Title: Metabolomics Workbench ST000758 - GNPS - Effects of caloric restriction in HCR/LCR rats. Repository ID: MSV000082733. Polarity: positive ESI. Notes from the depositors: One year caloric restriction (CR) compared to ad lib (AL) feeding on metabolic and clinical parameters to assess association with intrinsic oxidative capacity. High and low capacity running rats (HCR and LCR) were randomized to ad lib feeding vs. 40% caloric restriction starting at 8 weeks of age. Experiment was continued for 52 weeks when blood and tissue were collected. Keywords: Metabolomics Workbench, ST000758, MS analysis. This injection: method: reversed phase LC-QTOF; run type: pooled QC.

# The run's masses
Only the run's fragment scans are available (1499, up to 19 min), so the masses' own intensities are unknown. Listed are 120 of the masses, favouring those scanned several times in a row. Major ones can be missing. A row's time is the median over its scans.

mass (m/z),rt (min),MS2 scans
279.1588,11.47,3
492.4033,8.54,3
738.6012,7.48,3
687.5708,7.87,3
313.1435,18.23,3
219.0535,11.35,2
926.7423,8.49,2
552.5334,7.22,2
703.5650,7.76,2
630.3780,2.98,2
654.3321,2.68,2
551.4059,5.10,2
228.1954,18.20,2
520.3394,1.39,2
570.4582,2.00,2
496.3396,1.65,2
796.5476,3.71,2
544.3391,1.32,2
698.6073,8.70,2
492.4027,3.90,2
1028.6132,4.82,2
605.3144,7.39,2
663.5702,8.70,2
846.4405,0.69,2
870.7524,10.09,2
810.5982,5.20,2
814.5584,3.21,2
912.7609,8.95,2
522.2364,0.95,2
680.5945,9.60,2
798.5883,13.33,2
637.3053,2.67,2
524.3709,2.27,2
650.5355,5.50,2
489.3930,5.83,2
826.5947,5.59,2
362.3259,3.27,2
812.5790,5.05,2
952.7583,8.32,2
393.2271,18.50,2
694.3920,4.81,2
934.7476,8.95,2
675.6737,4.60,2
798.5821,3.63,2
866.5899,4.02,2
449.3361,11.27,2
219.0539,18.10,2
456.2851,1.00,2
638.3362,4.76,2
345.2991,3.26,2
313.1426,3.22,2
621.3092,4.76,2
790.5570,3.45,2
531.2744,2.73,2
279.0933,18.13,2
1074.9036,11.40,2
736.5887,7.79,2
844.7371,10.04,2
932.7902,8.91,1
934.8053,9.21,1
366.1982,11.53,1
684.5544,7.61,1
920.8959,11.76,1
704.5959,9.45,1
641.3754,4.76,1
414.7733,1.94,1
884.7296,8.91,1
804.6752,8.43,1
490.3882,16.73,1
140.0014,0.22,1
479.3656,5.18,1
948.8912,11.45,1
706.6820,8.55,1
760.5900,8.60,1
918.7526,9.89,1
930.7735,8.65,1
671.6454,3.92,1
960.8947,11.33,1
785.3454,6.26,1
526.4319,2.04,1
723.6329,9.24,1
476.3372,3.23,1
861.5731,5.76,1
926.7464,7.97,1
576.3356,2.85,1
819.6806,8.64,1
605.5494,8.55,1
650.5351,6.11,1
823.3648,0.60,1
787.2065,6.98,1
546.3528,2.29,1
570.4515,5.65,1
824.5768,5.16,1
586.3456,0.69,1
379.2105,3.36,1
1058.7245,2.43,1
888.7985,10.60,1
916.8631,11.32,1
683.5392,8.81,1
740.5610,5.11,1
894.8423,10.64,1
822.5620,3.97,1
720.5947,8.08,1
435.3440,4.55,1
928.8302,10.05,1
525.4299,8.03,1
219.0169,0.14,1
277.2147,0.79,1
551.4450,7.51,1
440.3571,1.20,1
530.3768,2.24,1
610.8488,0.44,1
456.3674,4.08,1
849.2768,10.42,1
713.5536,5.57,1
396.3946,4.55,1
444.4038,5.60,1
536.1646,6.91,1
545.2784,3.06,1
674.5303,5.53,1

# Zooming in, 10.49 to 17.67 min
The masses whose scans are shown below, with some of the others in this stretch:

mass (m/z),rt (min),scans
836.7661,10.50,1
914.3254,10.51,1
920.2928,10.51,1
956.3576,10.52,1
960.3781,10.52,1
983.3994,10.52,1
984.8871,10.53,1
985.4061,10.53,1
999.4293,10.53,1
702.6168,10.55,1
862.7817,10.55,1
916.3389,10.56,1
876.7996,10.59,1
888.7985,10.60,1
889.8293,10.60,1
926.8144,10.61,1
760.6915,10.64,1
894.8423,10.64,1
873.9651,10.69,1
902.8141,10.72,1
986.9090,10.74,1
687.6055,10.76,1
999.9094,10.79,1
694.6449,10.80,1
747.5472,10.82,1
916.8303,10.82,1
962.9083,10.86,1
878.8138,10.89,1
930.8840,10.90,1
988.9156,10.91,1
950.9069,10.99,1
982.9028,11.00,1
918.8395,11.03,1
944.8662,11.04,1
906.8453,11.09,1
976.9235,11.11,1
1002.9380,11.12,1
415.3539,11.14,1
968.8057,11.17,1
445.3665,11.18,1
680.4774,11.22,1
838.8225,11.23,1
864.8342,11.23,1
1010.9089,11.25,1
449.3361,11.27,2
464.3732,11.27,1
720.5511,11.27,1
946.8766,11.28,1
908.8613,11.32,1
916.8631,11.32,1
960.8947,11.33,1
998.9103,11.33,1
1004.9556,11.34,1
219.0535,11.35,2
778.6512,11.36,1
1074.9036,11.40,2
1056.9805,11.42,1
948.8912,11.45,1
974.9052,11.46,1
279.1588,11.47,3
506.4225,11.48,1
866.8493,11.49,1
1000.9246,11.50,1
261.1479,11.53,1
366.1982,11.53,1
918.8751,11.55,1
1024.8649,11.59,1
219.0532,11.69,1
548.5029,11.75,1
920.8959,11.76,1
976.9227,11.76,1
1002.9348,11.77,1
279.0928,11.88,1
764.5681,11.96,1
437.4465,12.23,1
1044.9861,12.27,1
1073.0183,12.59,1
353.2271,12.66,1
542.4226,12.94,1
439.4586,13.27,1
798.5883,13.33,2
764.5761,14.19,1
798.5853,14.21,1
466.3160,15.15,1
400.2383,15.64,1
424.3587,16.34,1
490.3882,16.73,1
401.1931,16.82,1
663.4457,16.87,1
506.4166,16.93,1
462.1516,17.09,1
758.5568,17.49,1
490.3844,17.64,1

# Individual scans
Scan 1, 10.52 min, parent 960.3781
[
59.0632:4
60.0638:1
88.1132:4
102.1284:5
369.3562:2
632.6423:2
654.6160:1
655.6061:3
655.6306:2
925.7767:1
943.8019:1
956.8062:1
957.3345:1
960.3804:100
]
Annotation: Fragments with one fitting formula: 102.1284 C6H16N+, 88.1132 C5H14N+.

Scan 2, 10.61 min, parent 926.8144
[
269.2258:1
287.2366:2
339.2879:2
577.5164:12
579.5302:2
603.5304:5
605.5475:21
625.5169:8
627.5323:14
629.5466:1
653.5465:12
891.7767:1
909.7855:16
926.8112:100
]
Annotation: Composition C59H108NO6+; not identified further. Estimated probability 1.00. Likely class: Glycerolipids.

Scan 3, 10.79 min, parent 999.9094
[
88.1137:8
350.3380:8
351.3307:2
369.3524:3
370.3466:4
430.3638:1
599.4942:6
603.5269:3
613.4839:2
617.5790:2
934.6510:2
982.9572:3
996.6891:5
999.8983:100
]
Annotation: Best ion formula, uncertain: C64H120NO6+. The selected precursor is its M+1 isotope peak.

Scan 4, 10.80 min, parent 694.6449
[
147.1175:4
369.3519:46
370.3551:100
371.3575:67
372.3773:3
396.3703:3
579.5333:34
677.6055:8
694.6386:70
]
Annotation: Tentative formulas, best first: C42H84N3O4+ 0.37.

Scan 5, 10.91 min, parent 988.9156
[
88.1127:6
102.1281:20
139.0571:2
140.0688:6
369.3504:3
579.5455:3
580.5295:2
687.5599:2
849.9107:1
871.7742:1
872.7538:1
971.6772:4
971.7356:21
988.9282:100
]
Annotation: Best ion formula, uncertain: C63H120NO6+. The selected precursor is its M+2 isotope peak.

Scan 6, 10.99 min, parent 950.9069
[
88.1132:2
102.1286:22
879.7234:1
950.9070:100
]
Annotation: Best ion formula, uncertain: C60H120NO6+. Estimated probability 0.82.

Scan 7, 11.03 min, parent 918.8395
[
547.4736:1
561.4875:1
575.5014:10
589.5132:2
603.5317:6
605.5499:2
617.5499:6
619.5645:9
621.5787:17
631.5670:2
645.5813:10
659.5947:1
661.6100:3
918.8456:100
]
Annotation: Assigned product ions: 645.5813 C42H77O4+, 621.5787 C40H77O4+, 619.5645 C40H75O4+, 575.5014 C37H67O4+. Best ion formula, uncertain: C58H112NO6+.

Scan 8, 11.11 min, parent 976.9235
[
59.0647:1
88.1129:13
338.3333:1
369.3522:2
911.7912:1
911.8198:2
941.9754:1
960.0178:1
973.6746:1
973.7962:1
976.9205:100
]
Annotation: Best ion formula, uncertain: C62H122NO6+. Estimated probability 0.61.

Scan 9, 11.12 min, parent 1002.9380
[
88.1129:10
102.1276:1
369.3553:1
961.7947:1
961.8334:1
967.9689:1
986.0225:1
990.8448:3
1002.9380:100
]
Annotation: Best ion formula, uncertain: C64H124NO6+. This scan alone may not settle the call. Estimated probability 0.77.

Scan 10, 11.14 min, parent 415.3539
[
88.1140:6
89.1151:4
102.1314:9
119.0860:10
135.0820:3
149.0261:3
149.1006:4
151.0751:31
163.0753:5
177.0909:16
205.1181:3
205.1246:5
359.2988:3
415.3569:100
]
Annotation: Composition C28H47O2+; not identified further. This scan alone may not settle the call. Estimated probability 0.93.
Ranked candidates for C28H46O2 [M+H]+:
CC(C)=CCCC(C)CCCC(C)CCCC1(C)CCc2cc(O)c(C)c(C)c2O1 (0.13)
CC(=CCCC(C)CCCC1(C)CCc2c(C)c(O)cc(C)c2O1)CCCC(C)C (0.07)
CC(=CCC1=CC(=O)C(C)=C(C)C1=O)CCCC(C)CCCC(C)CCCC(C)C (0.05)
none of these (0.75)

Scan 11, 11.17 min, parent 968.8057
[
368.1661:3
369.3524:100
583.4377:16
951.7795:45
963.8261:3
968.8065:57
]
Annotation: Assigned ions: 951.7795 C64H103O5+, 583.4377 C37H59O5+, 369.3524 C27H45+. Best ion formula, uncertain: C64H106NO5+. Estimated probability 0.56.

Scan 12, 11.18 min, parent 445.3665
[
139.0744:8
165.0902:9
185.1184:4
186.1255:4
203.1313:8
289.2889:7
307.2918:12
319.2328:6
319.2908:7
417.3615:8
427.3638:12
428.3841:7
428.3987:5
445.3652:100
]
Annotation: Fragments: 289.2889 C21H37+, 185.1184 C10H17O3+, 165.0902 C10H13O2+. Best ion formula, uncertain: C29H49O3+.

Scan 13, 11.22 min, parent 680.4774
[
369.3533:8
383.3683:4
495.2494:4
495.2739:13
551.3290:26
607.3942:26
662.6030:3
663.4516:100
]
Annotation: Likely Tris(2,4-di-tert-butylphenyl)phosphate, CC(C)(C)c1ccc(OP(=O)(Oc2ccc(C(C)(C)C)cc2C(C)(C)C)Oc2ccc(C(C)(C)C)cc2C(C)(C)C)c(C(C)(C)C)c1 or a close isomer (C42H63O4P, [M+NH4]+). Estimated probability 0.74. Likely class: Organic phosphoric acids and derivatives.
Ranked candidates for C42H63O4P [M+NH4]+:
Tris(2,4-di-tert-butylphenyl)phosphate, CC(C)(C)c1ccc(OP(=O)(Oc2ccc(C(C)(C)C)cc2C(C)(C)C)Oc2ccc(C(C)(C)C)cc2C(C)(C)C)c(C(C)(C)C)c1 (0.36)
none of these (0.64)

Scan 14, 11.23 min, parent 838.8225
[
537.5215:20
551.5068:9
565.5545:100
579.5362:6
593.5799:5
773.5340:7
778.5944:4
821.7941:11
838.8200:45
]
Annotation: Best ion formula, uncertain: C53H108NO5+.

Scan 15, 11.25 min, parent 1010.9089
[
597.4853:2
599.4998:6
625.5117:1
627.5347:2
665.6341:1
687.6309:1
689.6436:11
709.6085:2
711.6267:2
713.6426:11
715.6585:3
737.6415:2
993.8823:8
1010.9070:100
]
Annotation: Level 3: TG 62:5 | C65H116O6 | [M+NH4]+. Sum composition; the individual chains are not resolved.

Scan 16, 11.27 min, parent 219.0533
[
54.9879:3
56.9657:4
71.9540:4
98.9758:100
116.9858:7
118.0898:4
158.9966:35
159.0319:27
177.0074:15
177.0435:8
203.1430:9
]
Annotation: Likely metal adduct ion. Estimated probability 0.60.

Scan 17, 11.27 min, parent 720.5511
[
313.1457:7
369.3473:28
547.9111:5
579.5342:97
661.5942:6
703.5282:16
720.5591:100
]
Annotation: [M+H]+ of PE 34:0, C39H78NO8P (rule-based lipid annotation). Only the total of carbons and double bonds is known.

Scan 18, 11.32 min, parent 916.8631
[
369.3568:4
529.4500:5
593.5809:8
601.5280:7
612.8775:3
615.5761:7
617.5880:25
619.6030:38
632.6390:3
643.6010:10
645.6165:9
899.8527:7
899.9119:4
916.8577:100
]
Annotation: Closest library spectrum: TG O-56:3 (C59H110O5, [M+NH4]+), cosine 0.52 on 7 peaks; too weak to name it.

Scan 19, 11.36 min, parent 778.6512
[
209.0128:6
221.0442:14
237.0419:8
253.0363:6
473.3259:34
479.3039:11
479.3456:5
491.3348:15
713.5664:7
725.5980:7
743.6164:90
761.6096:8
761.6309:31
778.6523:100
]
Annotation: Neutral losses: NH3 to 761.6309, H2O + NH3 to 743.6164.

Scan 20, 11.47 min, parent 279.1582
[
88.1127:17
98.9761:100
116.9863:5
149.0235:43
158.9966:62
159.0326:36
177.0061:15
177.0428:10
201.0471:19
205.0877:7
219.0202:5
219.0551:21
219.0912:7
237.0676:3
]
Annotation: Probably not a sample metabolite as such: calcium adduct ion, CaC10H27N2O4+. Estimated probability 0.73.

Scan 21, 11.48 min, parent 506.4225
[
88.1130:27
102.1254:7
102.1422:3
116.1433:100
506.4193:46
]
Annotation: Tentative formulas, best first: C31H56NO4+ 0.20. Fragments with one fitting formula: 116.1433 C7H18N+, 88.1130 C5H14N+.

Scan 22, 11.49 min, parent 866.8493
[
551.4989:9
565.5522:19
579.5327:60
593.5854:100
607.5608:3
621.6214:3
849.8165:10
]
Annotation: Best ion formula, uncertain: C55H112NO5+.

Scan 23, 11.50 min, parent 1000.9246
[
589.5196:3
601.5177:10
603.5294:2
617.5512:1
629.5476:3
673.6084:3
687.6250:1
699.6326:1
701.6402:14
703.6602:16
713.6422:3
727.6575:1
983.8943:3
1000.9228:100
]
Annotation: Composition C64H122NO6+; not identified further. Estimated probability 0.96.

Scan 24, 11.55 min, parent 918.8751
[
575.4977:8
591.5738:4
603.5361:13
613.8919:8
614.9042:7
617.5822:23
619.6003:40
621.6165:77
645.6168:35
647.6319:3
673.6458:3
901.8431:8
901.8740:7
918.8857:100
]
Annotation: Best ion formula, uncertain: C59H116NO5+.

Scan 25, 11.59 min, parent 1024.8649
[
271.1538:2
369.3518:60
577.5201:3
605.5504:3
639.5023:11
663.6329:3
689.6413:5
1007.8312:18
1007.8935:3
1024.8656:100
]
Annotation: Best ion formula, uncertain: C63H119KNO6+. This ion alone may not settle the call. Estimated probability 0.61.

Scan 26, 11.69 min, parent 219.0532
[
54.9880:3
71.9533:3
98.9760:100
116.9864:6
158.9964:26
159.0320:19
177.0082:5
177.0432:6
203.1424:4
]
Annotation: Likely metal adduct ion. Estimated probability 0.60.

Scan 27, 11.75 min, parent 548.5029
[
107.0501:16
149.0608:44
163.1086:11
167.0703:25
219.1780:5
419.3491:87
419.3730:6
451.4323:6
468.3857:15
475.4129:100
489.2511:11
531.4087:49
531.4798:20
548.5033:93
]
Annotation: Tentatively Irganox 1076, CCCCCCCCCCCCCCCCCCOC(=O)CCc1cc(C(C)(C)C)c(O)c(C(C)(C)C)c1 or a related isomer (C35H62O3, [M+NH4]+). This scan alone may not settle the call. Estimated probability 0.50.

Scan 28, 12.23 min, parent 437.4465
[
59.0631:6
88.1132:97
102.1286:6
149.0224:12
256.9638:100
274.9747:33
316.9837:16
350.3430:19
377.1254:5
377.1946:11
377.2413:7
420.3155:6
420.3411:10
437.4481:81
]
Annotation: Fragments with one fitting formula: 102.1286 C6H16N+, 88.1132 C5H14N+.

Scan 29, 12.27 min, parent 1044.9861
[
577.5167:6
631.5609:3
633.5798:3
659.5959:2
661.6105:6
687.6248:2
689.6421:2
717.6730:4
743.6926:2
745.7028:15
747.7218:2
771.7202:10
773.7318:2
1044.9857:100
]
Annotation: Assigned ions: 771.7202 C51H95O4+, 745.7028 C49H93O4+. Best ion formula, uncertain: C67H130NO6+.

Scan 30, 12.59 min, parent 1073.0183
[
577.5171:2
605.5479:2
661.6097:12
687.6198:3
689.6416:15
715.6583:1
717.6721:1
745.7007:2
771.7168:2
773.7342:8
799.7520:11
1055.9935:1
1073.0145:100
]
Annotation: Fragment formulas: 799.7520 C53H99O4+, 773.7342 C51H97O4+, 715.6583 C47H87O4+, 689.6416 C45H85O4+, 661.6097 C43H81O4+, 605.5479 C39H73O4+. Composition C69H134NO6+; not identified further. Estimated probability 0.92. Likely class: Glycerolipids.

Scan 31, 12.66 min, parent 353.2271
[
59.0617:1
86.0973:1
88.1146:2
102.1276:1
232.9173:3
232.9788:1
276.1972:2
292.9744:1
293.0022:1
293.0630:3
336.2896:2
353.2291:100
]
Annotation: Fragments with one fitting formula: 102.1276 C6H16N+, 86.0973 C5H12N+.

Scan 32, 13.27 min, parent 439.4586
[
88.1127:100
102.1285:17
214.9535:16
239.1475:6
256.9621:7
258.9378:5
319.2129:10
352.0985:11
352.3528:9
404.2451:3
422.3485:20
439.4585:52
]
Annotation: Fragments with one fitting formula: 102.1285 C6H16N+, 88.1127 C5H14N+.

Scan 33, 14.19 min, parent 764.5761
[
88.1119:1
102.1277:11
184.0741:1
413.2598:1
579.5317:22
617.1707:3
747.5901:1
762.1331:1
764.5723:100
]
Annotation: Fragments with one fitting formula: 102.1277 C6H16N+, 88.1119 C5H14N+.

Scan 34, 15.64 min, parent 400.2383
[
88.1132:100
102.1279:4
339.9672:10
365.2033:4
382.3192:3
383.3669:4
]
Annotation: Tentative formulas, best first: C26H30N3O+ 0.29. Fragments with one fitting formula: 88.1132 C5H14N+.

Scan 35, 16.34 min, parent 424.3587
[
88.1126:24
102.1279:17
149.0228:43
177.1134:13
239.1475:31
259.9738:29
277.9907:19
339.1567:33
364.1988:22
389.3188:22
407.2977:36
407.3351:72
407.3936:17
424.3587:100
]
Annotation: Neutral losses: NH3 to 407.3351. Fragments with one fitting formula: 102.1279 C6H16N+, 88.1126 C5H14N+.

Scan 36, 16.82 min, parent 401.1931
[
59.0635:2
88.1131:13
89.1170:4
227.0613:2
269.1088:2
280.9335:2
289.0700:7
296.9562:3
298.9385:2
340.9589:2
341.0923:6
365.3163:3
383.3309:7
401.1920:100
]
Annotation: Fragments with one fitting formula: 88.1131 C5H14N+.

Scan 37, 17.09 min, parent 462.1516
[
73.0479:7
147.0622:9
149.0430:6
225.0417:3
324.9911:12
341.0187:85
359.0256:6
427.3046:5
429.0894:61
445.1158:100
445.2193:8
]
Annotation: Likely siloxane background ion. Estimated probability 0.95.

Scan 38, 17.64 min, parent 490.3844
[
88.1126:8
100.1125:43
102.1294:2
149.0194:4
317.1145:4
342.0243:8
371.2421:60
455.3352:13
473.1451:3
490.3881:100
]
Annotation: Fragments with one fitting formula: 100.1125 C6H14N+, 88.1126 C5H14N+.

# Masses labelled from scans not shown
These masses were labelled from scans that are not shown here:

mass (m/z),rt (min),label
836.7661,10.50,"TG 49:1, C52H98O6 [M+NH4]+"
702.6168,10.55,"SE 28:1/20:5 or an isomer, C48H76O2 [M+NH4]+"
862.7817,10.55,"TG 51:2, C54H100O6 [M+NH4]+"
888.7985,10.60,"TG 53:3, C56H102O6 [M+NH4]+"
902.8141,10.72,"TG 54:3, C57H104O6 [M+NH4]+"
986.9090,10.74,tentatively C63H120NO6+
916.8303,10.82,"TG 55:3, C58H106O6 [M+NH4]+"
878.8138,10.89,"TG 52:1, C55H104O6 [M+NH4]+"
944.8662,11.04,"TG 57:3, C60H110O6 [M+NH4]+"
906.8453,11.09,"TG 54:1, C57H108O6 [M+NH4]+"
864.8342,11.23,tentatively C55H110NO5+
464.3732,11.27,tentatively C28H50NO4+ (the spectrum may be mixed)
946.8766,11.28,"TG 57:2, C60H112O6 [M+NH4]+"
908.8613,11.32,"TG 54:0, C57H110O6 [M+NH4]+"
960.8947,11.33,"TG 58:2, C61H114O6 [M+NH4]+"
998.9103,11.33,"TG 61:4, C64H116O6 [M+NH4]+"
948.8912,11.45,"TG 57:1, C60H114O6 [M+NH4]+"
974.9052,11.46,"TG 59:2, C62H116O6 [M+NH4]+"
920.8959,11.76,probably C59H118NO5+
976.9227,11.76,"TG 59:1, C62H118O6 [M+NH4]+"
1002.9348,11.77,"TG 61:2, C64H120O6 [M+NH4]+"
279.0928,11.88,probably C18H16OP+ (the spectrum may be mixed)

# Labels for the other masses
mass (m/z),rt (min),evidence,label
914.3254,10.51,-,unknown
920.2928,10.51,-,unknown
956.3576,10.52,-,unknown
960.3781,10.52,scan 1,unknown
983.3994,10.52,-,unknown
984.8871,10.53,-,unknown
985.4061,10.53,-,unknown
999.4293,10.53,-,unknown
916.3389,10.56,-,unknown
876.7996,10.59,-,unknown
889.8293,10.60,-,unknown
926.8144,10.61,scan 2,C59H108NO6+
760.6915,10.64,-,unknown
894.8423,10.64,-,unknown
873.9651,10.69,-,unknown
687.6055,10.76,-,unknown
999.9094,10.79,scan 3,perhaps an isotope peak of C64H120NO6+
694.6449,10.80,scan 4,unknown
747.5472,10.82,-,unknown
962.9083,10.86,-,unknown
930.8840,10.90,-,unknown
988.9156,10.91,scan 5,perhaps an isotope peak of C63H120NO6+
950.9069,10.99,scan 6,tentatively C60H120NO6+
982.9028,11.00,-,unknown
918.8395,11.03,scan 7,tentatively C58H112NO6+
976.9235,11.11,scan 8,tentatively C62H122NO6+
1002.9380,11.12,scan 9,tentatively C64H124NO6+
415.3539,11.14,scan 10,probably C28H47O2+
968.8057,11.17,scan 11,tentatively C64H106NO5+
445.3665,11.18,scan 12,tentatively C29H49O3+
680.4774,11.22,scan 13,"likely Tris(2,4-di-tert-butylphenyl)phosphate or an isomer, C42H63O4P [M+NH4]+, usually a lab contaminant"
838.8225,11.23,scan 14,tentatively C53H108NO5+
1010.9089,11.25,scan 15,"TG 62:5, C65H116O6 [M+NH4]+"
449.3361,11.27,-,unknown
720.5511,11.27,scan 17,"PE 34:0, C39H78NO8P [M+H]+"
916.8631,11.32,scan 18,unknown
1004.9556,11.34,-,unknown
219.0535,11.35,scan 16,probably a metal adduct ion
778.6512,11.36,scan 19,unknown
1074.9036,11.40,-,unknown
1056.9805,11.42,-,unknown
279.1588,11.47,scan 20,probably a calcium adduct ion
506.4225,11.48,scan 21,unknown
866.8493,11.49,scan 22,tentatively C55H112NO5+
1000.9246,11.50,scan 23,C64H122NO6+
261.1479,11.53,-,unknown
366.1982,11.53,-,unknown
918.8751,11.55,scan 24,tentatively C59H116NO5+
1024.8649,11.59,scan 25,tentatively C63H119KNO6+
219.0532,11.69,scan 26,probably a metal adduct ion
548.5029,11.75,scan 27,"tentatively Irganox 1076 or an isomer, C35H62O3 [M+NH4]+, usually a lab contaminant"
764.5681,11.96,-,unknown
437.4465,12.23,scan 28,unknown
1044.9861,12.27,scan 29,tentatively C67H130NO6+
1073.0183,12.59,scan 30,C69H134NO6+
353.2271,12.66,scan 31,unknown
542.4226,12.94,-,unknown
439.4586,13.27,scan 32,unknown
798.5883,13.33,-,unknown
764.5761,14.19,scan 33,unknown
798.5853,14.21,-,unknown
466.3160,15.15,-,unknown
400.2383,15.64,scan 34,unknown
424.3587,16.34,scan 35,unknown
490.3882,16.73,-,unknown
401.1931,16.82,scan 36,unknown
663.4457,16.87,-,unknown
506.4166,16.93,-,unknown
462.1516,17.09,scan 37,probably a siloxane background ion
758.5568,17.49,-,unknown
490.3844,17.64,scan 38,unknown